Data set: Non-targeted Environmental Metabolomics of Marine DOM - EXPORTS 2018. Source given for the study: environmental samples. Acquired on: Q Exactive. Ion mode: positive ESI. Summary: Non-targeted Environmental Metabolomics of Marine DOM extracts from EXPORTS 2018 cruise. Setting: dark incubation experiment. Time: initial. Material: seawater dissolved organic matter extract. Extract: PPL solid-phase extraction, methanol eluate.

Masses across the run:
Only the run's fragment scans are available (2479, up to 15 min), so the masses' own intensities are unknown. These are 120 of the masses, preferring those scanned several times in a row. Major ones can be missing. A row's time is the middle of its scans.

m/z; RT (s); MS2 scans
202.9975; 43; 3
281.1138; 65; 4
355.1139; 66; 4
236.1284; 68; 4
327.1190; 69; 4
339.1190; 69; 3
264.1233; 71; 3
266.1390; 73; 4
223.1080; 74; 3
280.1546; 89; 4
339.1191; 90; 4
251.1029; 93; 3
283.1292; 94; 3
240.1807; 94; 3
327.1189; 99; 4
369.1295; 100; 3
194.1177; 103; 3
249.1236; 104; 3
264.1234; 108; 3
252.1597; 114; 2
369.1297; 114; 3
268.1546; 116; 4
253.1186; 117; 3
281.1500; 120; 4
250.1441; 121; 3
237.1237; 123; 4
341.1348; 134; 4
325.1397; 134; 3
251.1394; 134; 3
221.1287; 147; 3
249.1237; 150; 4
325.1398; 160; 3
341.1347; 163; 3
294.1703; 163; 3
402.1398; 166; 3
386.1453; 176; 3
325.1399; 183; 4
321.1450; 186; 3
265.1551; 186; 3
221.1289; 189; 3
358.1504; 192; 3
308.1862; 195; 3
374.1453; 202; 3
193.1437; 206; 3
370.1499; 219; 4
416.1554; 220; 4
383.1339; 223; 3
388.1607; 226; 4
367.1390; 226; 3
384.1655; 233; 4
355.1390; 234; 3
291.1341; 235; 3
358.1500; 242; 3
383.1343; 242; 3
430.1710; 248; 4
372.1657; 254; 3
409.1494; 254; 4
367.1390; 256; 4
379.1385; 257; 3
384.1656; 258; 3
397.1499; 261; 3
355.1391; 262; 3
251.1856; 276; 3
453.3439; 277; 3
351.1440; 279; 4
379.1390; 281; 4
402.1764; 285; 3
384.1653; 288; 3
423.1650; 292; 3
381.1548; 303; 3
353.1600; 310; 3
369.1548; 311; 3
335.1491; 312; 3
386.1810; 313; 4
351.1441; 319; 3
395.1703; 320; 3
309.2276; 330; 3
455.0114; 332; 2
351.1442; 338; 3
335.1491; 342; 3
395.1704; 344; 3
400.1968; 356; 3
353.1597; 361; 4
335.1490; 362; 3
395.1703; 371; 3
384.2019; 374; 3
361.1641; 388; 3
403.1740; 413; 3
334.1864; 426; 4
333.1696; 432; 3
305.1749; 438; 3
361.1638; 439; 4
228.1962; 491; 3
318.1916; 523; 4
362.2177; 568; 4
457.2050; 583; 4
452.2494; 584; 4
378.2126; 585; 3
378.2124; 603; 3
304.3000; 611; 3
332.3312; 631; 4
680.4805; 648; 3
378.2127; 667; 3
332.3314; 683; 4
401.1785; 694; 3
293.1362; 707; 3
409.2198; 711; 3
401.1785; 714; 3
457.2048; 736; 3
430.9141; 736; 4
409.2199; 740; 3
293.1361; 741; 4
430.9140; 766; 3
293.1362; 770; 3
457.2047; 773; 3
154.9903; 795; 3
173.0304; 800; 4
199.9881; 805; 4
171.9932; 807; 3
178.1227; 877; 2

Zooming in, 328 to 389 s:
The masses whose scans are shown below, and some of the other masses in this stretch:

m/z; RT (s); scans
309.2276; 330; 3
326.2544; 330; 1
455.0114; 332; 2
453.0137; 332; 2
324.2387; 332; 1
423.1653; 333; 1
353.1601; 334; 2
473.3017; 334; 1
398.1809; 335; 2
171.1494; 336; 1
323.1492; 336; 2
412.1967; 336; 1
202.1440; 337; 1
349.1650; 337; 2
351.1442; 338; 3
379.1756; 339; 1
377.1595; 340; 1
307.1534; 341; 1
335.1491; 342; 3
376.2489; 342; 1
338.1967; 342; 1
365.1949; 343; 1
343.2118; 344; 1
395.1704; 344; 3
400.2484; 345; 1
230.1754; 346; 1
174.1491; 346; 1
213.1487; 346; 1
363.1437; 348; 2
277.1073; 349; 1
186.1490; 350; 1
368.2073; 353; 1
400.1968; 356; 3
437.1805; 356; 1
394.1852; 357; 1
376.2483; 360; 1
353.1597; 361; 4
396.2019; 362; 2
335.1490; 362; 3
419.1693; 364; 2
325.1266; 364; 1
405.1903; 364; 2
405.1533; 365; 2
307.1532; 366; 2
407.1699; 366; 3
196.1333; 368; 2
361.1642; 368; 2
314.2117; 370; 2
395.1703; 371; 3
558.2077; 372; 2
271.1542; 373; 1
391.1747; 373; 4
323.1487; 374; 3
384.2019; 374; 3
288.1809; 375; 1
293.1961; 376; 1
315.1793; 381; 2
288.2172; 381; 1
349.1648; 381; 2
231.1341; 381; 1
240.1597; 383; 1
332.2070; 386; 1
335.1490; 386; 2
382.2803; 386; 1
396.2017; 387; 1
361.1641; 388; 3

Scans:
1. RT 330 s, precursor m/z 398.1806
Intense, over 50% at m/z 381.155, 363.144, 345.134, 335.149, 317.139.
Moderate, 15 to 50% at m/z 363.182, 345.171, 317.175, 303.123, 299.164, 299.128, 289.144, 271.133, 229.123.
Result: Ion C19H28NO8+, likely [M+NH4]+ of C19H24O8; structure open. (p = 0.98).
Peak formulas, by exact mass:
  229.123 = C15H17O2+
  271.133 = C17H19O3+
  289.144 = C17H21O4+
  299.128 = C18H19O4+
  303.123 = C17H19O5+
  317.139 = C18H21O5+
  335.149 = C18H23O6+ (CH5NO2 lost)
  345.134 = C19H21O6+ (2 H2O + NH3 lost)
  363.144 = C19H23O7+ (H2O + NH3 lost)
  381.155 = C19H25O8+ (NH3 lost)

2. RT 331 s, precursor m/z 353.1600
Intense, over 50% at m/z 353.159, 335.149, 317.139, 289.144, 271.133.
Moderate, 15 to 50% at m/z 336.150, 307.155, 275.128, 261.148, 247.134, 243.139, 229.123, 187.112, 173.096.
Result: Ion C18H25O7+, likely [M+H]+ of C18H24O7; structure open. (p = 0.91).
Peak formulas, by exact mass:
  173.096 = C12H13O+
  187.112 = C13H15O+
  229.123 = C15H17O2+
  243.139 = C16H19O2+
  247.134 = C15H19O3+
  261.148 = C16H21O3+ (C2H4O4 lost)
  271.133 = C17H19O3+
  275.128 = C16H19O4+ (C2H6O3 lost)
  289.144 = C17H21O4+ (CH2O2 + H2O lost)
  307.155 = C17H23O5+ (CH2O2 lost)
  317.139 = C18H21O5+ (2 H2O lost)
  335.149 = C18H23O6+ (H2O lost)
  353.159 = C18H25O7+ precursor

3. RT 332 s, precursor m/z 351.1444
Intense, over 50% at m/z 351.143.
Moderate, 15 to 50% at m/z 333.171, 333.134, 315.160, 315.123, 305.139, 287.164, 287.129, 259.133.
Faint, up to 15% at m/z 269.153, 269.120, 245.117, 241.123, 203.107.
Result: Composition C18H23O7+; not identified further. (p = 1.00).
Peak formulas, by exact mass:
  203.107 = C13H15O2+
  241.123 = C16H17O2+
  245.117 = C15H17O3+
  259.133 = C16H19O3+ (C2H4O4 lost)
  287.129 = C17H19O4+ (CH2O2 + H2O lost)
  305.139 = C17H21O5+ (CH2O2 lost)
  315.123 = C18H19O5+ (2 H2O lost)
  333.134 = C18H21O6+ (H2O lost)
  351.143 = C18H23O7+ precursor

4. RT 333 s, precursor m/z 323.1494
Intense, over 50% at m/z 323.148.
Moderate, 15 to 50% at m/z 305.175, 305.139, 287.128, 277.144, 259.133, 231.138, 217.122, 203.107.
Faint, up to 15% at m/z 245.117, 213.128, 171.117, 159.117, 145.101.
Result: Composition C17H23O6+; not identified further. (p = 1.00).
Peak formulas, by exact mass:
  145.101 = C11H13+
  159.117 = C12H15+
  171.117 = C13H15+
  203.107 = C13H15O2+
  213.128 = C15H17O+
  217.122 = C14H17O2+
  231.138 = C15H19O2+ (C2H4O4 lost)
  245.117 = C15H17O3+ (C2H6O3 lost)
  259.133 = C16H19O3+ (CH2O2 + H2O lost)
  277.144 = C16H21O4+ (CH2O2 lost)
  287.128 = C17H19O4+ (2 H2O lost)
  305.139 = C17H21O5+ (H2O lost)
  323.148 = C17H23O6+ precursor

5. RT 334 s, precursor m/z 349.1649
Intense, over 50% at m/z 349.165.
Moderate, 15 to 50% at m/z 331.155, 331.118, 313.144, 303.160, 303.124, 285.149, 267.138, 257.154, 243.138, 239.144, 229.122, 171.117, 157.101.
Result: Composition C19H25O6+; not identified further. (p = 1.00).
Peak formulas, by exact mass:
  157.101 = C12H13+
  171.117 = C13H15+
  229.122 = C15H17O2+
  239.144 = C17H19O+
  243.138 = C16H19O2+
  257.154 = C17H21O2+ (C2H4O4 lost)
  267.138 = C18H19O2+
  285.149 = C18H21O3+ (CH2O2 + H2O lost)
  303.124 = C17H19O5+ (C2H6O lost)
  303.160 = C18H23O4+ (CH2O2 lost)
  313.144 = C19H21O4+ (2 H2O lost)
  331.155 = C19H23O5+ (H2O lost)
  349.165 = C19H25O6+ precursor

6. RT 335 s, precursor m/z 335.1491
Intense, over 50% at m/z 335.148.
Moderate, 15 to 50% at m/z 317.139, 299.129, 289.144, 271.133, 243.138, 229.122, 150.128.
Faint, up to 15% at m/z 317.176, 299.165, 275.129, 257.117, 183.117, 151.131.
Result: Composition C18H23O6+; not identified further. (p = 1.00).
Peak formulas, by exact mass:
  183.117 = C14H15+
  229.122 = C15H17O2+
  243.138 = C16H19O2+ (C2H4O4 lost)
  257.117 = C16H17O3+ (C2H6O3 lost)
  271.133 = C17H19O3+ (CH2O2 + H2O lost)
  275.129 = C16H19O4+ (C2H4O2 lost)
  289.144 = C17H21O4+ (CH2O2 lost)
  299.129 = C18H19O4+ (2 H2O lost)
  317.139 = C18H21O5+ (H2O lost)
  335.148 = C18H23O6+ precursor

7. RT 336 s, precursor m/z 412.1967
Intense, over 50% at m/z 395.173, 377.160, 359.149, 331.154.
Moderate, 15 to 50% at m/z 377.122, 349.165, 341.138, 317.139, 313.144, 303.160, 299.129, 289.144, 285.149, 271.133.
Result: Ion C20H30NO8+, likely [M+NH4]+ of C20H26O8; structure open. (p = 0.97).
Peak formulas, by exact mass:
  271.133 = C17H19O3+
  285.149 = C18H21O3+
  289.144 = C17H21O4+
  299.129 = C18H19O4+
  303.160 = C18H23O4+
  313.144 = C19H21O4+
  317.139 = C18H21O5+
  331.154 = C19H23O5+
  341.138 = C20H21O5+
  349.165 = C19H25O6+ (CH5NO2 lost)
  359.149 = C20H23O6+ (2 H2O + NH3 lost)
  377.160 = C20H25O7+ (H2O + NH3 lost)

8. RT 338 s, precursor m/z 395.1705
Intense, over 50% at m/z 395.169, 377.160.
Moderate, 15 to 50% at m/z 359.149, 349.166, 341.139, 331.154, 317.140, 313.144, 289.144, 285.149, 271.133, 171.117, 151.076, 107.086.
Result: Composition C20H27O8+; not identified further. (p = 1.00).
Peak formulas, by exact mass:
  107.086 = C8H11+
  151.076 = C9H11O2+
  171.117 = C13H15+
  271.133 = C17H19O3+
  285.149 = C18H21O3+
  289.144 = C17H21O4+
  313.144 = C19H21O4+
  331.154 = C19H23O5+ (CH2O2 + H2O lost)
  341.139 = C20H21O5+ (3 H2O lost)
  349.166 = C19H25O6+ (CH2O2 lost)
  359.149 = C20H23O6+ (2 H2O lost)
  377.160 = C20H25O7+ (H2O lost)
  395.169 = C20H27O8+ precursor

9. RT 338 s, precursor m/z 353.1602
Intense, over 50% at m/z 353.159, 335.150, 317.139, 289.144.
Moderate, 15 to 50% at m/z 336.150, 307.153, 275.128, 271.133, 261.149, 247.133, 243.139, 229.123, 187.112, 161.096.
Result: Ion C18H25O7+, likely [M+H]+ of C18H24O7; structure open. (p = 0.92).
Peak formulas, by exact mass:
  161.096 = C11H13O+
  187.112 = C13H15O+
  229.123 = C15H17O2+
  243.139 = C16H19O2+
  247.133 = C15H19O3+
  261.149 = C16H21O3+ (C2H4O4 lost)
  271.133 = C17H19O3+
  275.128 = C16H19O4+ (C2H6O3 lost)
  289.144 = C17H21O4+ (CH2O2 + H2O lost)
  307.153 = C17H23O5+ (CH2O2 lost)
  317.139 = C18H21O5+ (2 H2O lost)
  335.150 = C18H23O6+ (H2O lost)
  353.159 = C18H25O7+ precursor

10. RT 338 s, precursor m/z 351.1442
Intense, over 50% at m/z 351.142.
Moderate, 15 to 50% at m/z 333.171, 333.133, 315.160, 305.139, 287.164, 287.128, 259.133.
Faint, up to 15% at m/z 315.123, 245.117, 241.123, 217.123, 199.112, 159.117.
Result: Composition C18H23O7+; not identified further. (p = 1.00).
Peak formulas, by exact mass:
  159.117 = C12H15+
  199.112 = C14H15O+
  217.123 = C14H17O2+
  241.123 = C16H17O2+
  245.117 = C15H17O3+
  259.133 = C16H19O3+ (C2H4O4 lost)
  287.128 = C17H19O4+ (CH2O2 + H2O lost)
  305.139 = C17H21O5+ (CH2O2 lost)
  315.123 = C18H19O5+ (2 H2O lost)
  333.133 = C18H21O6+ (H2O lost)
  351.142 = C18H23O7+ precursor

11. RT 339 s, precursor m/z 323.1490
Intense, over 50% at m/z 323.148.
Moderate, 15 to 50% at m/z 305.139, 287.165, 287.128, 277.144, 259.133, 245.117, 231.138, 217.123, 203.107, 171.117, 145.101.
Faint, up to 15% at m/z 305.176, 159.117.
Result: Ion C17H23O6+, likely [M+H]+ of C17H22O6; structure open. (p = 0.91).
Peak formulas, by exact mass:
  145.101 = C11H13+
  159.117 = C12H15+
  171.117 = C13H15+
  203.107 = C13H15O2+
  217.123 = C14H17O2+
  231.138 = C15H19O2+ (C2H4O4 lost)
  245.117 = C15H17O3+ (C2H6O3 lost)
  259.133 = C16H19O3+ (CH2O2 + H2O lost)
  277.144 = C16H21O4+ (CH2O2 lost)
  287.128 = C17H19O4+ (2 H2O lost)
  305.139 = C17H21O5+ (H2O lost)
  323.148 = C17H23O6+ precursor

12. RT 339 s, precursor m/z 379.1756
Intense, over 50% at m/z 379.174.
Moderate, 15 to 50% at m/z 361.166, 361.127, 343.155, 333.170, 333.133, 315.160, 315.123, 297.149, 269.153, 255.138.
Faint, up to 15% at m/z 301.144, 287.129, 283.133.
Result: Ion C20H27O7+, likely [M+H]+ of C20H26O7; structure open. (p = 0.92).
Peak formulas, by exact mass:
  255.138 = C17H19O2+
  269.153 = C18H21O2+
  283.133 = C18H19O3+
  287.129 = C17H19O4+ (C3H8O3 lost)
  297.149 = C19H21O3+
  301.144 = C18H21O4+ (C2H6O3 lost)
  315.123 = C18H19O5+
  315.160 = C19H23O4+ (CH2O2 + H2O lost)
  333.133 = C18H21O6+ (C2H6O lost)
  333.170 = C19H25O5+ (CH2O2 lost)
  343.155 = C20H23O5+ (2 H2O lost)
  361.166 = C20H25O6+ (H2O lost)
  379.174 = C20H27O7+ precursor

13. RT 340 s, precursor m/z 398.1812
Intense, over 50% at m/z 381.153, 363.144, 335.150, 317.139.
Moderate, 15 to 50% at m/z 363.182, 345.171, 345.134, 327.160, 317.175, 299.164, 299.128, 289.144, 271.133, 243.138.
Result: Ion C19H28NO8+, likely [M+NH4]+ of C19H24O8; structure open. (p = 0.97).
Peak formulas, by exact mass:
  243.138 = C16H19O2+
  271.133 = C17H19O3+
  289.144 = C17H21O4+
  299.128 = C18H19O4+
  317.139 = C18H21O5+
  335.150 = C18H23O6+ (CH5NO2 lost)
  345.134 = C19H21O6+ (2 H2O + NH3 lost)
  363.144 = C19H23O7+ (H2O + NH3 lost)

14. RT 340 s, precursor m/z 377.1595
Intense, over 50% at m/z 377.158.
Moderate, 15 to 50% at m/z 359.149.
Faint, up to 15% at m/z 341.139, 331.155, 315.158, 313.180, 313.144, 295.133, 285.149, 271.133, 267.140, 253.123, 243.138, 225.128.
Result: Composition C20H25O7+; not identified further. (p = 1.00).
Peak formulas, by exact mass:
  225.128 = C16H17O+
  243.138 = C16H19O2+
  253.123 = C17H17O2+
  271.133 = C17H19O3+
  285.149 = C18H21O3+ (C2H4O4 lost)
  295.133 = C19H19O3+
  313.144 = C19H21O4+ (CH2O2 + H2O lost)
  315.158 = C19H23O4+ (CH2O3 lost)
  331.155 = C19H23O5+ (CH2O2 lost)
  341.139 = C20H21O5+ (2 H2O lost)
  359.149 = C20H23O6+ (H2O lost)
  377.158 = C20H25O7+ precursor

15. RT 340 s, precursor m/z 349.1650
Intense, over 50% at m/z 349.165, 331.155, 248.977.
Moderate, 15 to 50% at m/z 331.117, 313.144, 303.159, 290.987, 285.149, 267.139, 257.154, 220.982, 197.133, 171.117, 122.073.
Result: Ion C19H25O6+, likely [M+H]+ of C19H24O6; structure open. (p = 0.95).
Peak formulas, by exact mass:
  122.073 = C8H10O+•
  171.117 = C13H15+
  197.133 = C15H17+
  257.154 = C17H21O2+ (C2H4O4 lost)
  267.139 = C18H19O2+
  285.149 = C18H21O3+ (CH2O2 + H2O lost)
  303.159 = C18H23O4+ (CH2O2 lost)
  313.144 = C19H21O4+ (2 H2O lost)
  331.155 = C19H23O5+ (H2O lost)
  349.165 = C19H25O6+ precursor

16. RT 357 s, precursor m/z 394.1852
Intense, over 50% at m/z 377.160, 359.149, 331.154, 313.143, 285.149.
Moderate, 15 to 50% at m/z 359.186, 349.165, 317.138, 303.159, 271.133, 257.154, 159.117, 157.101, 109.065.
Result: Ion formula probably C20H28NO7+. (p = 0.66).
Peak formulas, by exact mass:
  109.065 = C7H9O+
  157.101 = C12H13+
  159.117 = C12H15+
  257.154 = C17H21O2+
  271.133 = C17H19O3+
  285.149 = C18H21O3+
  303.159 = C18H23O4+ (C2H5NO3 lost)
  313.143 = C19H21O4+
  317.138 = C18H21O5+ (C2H7NO2 lost)
  331.154 = C19H23O5+ (CH5NO2 lost)
  349.165 = C19H25O6+ (CH3NO lost)
  359.149 = C20H23O6+ (H2O + NH3 lost)
  377.160 = C20H25O7+ (NH3 lost)

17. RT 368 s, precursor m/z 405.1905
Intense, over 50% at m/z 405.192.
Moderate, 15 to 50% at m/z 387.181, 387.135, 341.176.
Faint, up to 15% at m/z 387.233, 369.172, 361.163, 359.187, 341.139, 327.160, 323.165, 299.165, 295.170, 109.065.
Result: Ion C22H29O7+, likely [M+H]+ of C22H28O7; structure open. (p = 0.83).
Peak formulas, by exact mass:
  109.065 = C7H9O+
  295.170 = C20H23O2+
  299.165 = C19H23O3+
  323.165 = C21H23O3+
  327.160 = C20H23O4+ (C2H6O3 lost)
  341.139 = C20H21O5+
  341.176 = C21H25O4+ (CH2O2 + H2O lost)
  387.181 = C22H27O6+ (H2O lost)
  405.192 = C22H29O7+ precursor

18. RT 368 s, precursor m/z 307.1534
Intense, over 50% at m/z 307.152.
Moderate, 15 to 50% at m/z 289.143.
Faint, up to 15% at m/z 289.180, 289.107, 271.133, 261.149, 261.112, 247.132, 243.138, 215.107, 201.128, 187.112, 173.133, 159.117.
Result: Precursor loses H2O to 289.143, CH2O2 to 261.149, C2H6O to 261.112, CH2O2 + H2O to 243.138. Formula candidates: C17H23O5+ 0.86. If right, neutral C17H22O5, [M+H]+. If C17H23O5+: fragments: 289.143 C17H21O4+, 271.133 C17H19O3+, 261.149 C16H21O3+, 261.112 C15H17O4+, 243.138 C16H19O2+, 215.107 C14H15O2+, 201.128 C14H17O+, 187.112 C13H15O+, 173.133 C13H17+, 159.117 C12H15+. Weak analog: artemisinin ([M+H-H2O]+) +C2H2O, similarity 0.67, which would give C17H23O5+.

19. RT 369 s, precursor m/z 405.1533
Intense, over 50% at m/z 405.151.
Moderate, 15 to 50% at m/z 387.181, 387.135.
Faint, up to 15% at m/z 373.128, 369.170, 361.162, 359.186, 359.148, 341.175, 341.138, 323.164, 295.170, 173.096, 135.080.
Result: Precursor loses CH4O to 373.128, CH2O2 to 359.148, CH2O2 + H2O to 341.138. Small ions: 135.080 C9H11O+.

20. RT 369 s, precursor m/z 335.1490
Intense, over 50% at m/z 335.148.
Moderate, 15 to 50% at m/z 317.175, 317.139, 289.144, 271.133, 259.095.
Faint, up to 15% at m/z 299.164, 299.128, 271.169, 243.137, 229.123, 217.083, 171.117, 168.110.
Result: Ion C18H23O6+, likely [M+H]+ of C18H22O6; structure open. (p = 0.72).
Peak formulas, by exact mass:
  171.117 = C13H15+
  229.123 = C15H17O2+
  243.137 = C16H19O2+ (C2H4O4 lost)
  271.133 = C17H19O3+ (CH2O2 + H2O lost)
  289.144 = C17H21O4+ (CH2O2 lost)
  299.128 = C18H19O4+ (2 H2O lost)
  317.139 = C18H21O5+ (H2O lost)
  335.148 = C18H23O6+ precursor

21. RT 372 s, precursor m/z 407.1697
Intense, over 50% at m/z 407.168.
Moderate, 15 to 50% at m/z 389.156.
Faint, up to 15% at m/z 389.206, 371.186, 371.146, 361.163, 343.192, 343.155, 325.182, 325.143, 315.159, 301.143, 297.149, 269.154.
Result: Precursor loses CH2O2 + H2O to 343.155.

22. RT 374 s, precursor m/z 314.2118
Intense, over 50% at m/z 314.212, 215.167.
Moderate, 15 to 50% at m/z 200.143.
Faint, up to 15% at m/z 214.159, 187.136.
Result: Composition C20H28NO2+; not identified further. This scan alone may not settle the call. (p = 0.92).
Peak formulas, by exact mass:
  200.143 = C14H18N+
  214.159 = C15H20N+
  215.167 = C15H21N+•
  314.212 = C20H28NO2+ precursor

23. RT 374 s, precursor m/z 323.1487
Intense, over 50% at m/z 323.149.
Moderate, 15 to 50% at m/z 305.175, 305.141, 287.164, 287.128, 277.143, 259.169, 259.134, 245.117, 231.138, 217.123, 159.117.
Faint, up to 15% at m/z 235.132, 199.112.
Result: Ion C17H23O6+, likely [M+H]+ of C17H22O6; structure open. (p = 0.88).
Peak formulas, by exact mass:
  159.117 = C12H15+
  199.112 = C14H15O+
  217.123 = C14H17O2+
  231.138 = C15H19O2+ (C2H4O4 lost)
  245.117 = C15H17O3+ (C2H6O3 lost)
  259.134 = C16H19O3+ (CH2O2 + H2O lost)
  277.143 = C16H21O4+ (CH2O2 lost)
  287.128 = C17H19O4+ (2 H2O lost)
  323.149 = C17H23O6+ precursor

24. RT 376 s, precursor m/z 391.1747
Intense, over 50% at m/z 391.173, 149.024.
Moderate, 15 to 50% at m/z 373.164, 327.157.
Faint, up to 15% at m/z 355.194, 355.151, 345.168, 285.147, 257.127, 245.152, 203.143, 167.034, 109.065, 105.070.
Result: Precursor loses H2O to 373.164. Small ions: 109.065 C7H9O+, 105.070 C8H9+.

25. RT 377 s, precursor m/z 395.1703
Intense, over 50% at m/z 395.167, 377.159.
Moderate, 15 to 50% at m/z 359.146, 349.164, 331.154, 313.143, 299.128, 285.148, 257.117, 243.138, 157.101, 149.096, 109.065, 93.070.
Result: Precursor loses H2O to 377.159, CH2O2 to 349.164, CH2O2 + H2O to 331.154. Small ions: 157.101 C12H13+, 149.096 C10H13O+, 109.065 C7H9O+, 93.070 C7H9+.

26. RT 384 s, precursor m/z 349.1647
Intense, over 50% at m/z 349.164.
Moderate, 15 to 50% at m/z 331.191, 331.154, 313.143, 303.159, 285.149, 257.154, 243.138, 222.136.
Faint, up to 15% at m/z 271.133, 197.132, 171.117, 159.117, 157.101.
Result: Ion C19H25O6+, likely [M+H]+ of C19H24O6; structure open. (p = 0.87).
Peak formulas, by exact mass:
  157.101 = C12H13+
  159.117 = C12H15+
  171.117 = C13H15+
  197.132 = C15H17+
  243.138 = C16H19O2+
  257.154 = C17H21O2+ (C2H4O4 lost)
  271.133 = C17H19O3+ (C2H6O3 lost)
  285.149 = C18H21O3+ (CH2O2 + H2O lost)
  303.159 = C18H23O4+ (CH2O2 lost)
  313.143 = C19H21O4+ (2 H2O lost)
  331.154 = C19H23O5+ (H2O lost)
  349.164 = C19H25O6+ precursor

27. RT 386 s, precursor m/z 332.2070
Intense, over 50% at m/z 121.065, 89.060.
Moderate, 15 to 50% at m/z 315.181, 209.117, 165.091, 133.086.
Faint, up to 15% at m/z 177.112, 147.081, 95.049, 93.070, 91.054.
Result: [M+NH4]+ of C16H26O6, probably 2-[2-[2-[2-(2-phenoxyethoxy)ethoxy]ethoxy]ethoxy]ethanol, OCCOCCOCCOCCOCCOc1ccccc1. (p = 0.76). Likely class: Phenol ethers.
Peak formulas, by exact mass:
  89.060 = C4H9O2+ from *CCOCCO
  91.054 = C7H7+
  93.070 = C7H9+
  121.065 = C8H9O+ from *CCOc1ccccc1
  133.086 = C6H13O3+ from *CCOCCOCCO
  147.081 = C10H11O+
  165.091 = C10H13O2+ from *CCOCCOc1ccccc1
  177.112 = C8H17O4+ from *CCOCCOCCOCCO
  315.181 = C16H27O6+ (NH3 lost)
Candidates for C16H26O6 [M+NH4]+, with the chance of each:
  2-[2-[2-[2-(2-phenoxyethoxy)ethoxy]ethoxy]ethoxy]ethanol, OCCOCCOCCOCCOCCOc1ccccc1: 0.76
  other: 0.24

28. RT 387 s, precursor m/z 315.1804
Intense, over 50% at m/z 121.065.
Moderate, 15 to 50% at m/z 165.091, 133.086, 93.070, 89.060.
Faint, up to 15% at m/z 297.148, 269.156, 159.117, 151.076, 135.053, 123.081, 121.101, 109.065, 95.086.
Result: Comes out with scan 27, and together they fit one molecule, C16H26O6, as [M+NH4]+ there and [M+H]+ here. [M+H]+ of C16H26O6; a weak lead is 2-[2-[2-[2-(2-phenoxyethoxy)ethoxy]ethoxy]ethoxy]ethanol, OCCOCCOCCOCCOCCOc1ccccc1 or something close to it. (p = 0.51).
Peak formulas, by exact mass:
  89.060 = C4H9O2+
  93.070 = C7H9+
  95.086 = C7H11+
  109.065 = C7H9O+
  121.065 = C8H9O+
  121.101 = C9H13+
  133.086 = C6H13O3+
  151.076 = C9H11O2+
  159.117 = C12H15+
  165.091 = C10H13O2+
Candidates for C16H26O6 [M+H]+, with the chance of each:
  2-[2-[2-[2-(2-phenoxyethoxy)ethoxy]ethoxy]ethoxy]ethanol, OCCOCCOCCOCCOCCOc1ccccc1: 0.35
  other: 0.65

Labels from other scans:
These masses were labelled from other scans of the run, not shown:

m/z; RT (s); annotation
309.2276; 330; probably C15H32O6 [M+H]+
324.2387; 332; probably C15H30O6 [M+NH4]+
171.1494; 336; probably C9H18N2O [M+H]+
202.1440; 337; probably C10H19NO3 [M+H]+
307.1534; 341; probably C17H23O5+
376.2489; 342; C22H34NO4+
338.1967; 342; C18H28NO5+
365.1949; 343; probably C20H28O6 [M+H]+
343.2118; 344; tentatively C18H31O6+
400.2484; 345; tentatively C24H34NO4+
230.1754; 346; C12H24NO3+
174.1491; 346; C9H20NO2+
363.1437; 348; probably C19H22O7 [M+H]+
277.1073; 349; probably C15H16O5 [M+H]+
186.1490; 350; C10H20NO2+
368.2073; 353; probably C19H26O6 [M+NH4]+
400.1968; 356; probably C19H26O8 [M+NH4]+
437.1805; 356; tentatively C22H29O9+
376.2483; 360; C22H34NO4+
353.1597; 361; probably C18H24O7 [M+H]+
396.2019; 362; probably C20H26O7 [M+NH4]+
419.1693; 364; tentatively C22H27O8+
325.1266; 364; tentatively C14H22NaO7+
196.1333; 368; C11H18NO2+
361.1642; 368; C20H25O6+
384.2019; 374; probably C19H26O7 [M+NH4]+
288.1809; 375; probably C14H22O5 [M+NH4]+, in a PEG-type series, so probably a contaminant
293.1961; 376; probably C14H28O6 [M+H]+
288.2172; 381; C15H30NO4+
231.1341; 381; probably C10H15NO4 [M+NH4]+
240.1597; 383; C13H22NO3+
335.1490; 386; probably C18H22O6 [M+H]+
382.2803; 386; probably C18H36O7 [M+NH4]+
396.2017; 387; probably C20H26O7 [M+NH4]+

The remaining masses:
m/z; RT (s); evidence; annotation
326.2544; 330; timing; probably [M+NH4]+ of the molecule that gives 309.2276 (C15H32O6)
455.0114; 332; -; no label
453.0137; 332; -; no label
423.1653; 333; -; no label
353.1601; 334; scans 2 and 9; probably C18H24O7 [M+H]+
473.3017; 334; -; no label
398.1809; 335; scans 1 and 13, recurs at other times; probably C19H24O8 [M+NH4]+ (perhaps background, or a peak's tail)
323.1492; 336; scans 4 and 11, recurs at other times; probably C17H22O6 [M+H]+ (perhaps background, or a peak's tail)
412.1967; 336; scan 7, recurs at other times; probably C20H26O8 [M+NH4]+ (perhaps background, or a peak's tail)
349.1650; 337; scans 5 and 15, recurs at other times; probably C19H24O6 [M+H]+ (perhaps background, or a peak's tail)
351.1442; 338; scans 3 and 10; C18H23O7+
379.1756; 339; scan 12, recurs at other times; probably C20H26O7 [M+H]+ (perhaps background, or a peak's tail)
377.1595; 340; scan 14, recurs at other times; C20H25O7+ (perhaps background, or a peak's tail)
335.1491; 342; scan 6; C18H23O6+
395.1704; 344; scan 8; C20H27O8+
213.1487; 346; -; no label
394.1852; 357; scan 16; tentatively C20H28NO7+
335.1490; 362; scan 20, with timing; probably [M+H-H2O]+ of the molecule that gives 353.1597 (C18H24O7)
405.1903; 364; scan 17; probably C22H28O7 [M+H]+
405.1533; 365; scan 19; no label
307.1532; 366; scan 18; no label
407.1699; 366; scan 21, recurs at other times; no label (perhaps background, or a peak's tail)
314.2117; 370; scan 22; probably C20H28NO2+
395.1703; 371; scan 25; no label
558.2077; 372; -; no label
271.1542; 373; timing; probably [M+H]+ of the molecule that gives 288.1809 (C14H22O5), in a PEG-type series, so probably a contaminant
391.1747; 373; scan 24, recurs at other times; no label (perhaps background, or a peak's tail)
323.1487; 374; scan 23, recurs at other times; probably C17H22O6 [M+H]+ (perhaps background, or a peak's tail)
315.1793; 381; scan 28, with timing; probably [M+H]+ of the molecule that gives 332.2070 (C16H26O6), usually a lab contaminant
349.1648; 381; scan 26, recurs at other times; probably C19H24O6 [M+H]+ (perhaps background, or a peak's tail)
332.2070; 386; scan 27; likely 2-[2-[2-[2-(2-phenoxyethoxy)ethoxy]ethoxy]ethoxy]ethanol, C16H26O6 [M+NH4]+, usually a lab contaminant
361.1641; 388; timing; probably [M+H-H2O]+ of the molecule that gives 396.2017 (C20H26O7)

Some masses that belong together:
- At 330 s, 2 masses probably come from one molecule, C15H32O6: 309.2276 [M+H]+ and 326.2544 [M+NH4]+.
- At 361 s, 2 masses probably come from one molecule, C18H24O7: 353.1597 [M+H]+ and 335.1490 [M+H-H2O]+.
- At 375 s, 2 masses probably come from one molecule, C14H22O5, in a PEG-type series, so probably a contaminant: 288.1809 [M+NH4]+ and 271.1542 [M+H]+.
- At 386 s, 2 masses probably come from one molecule, likely 2-[2-[2-[2-(2-phenoxyethoxy)ethoxy]ethoxy]ethoxy]ethanol (C16H26O6), usually a lab contaminant: 332.2070 [M+NH4]+ and 315.1793 [M+H]+.
- At 387 s, 2 masses probably come from one molecule, C20H26O7: 396.2017 [M+NH4]+ and 361.1641 [M+H-H2O]+.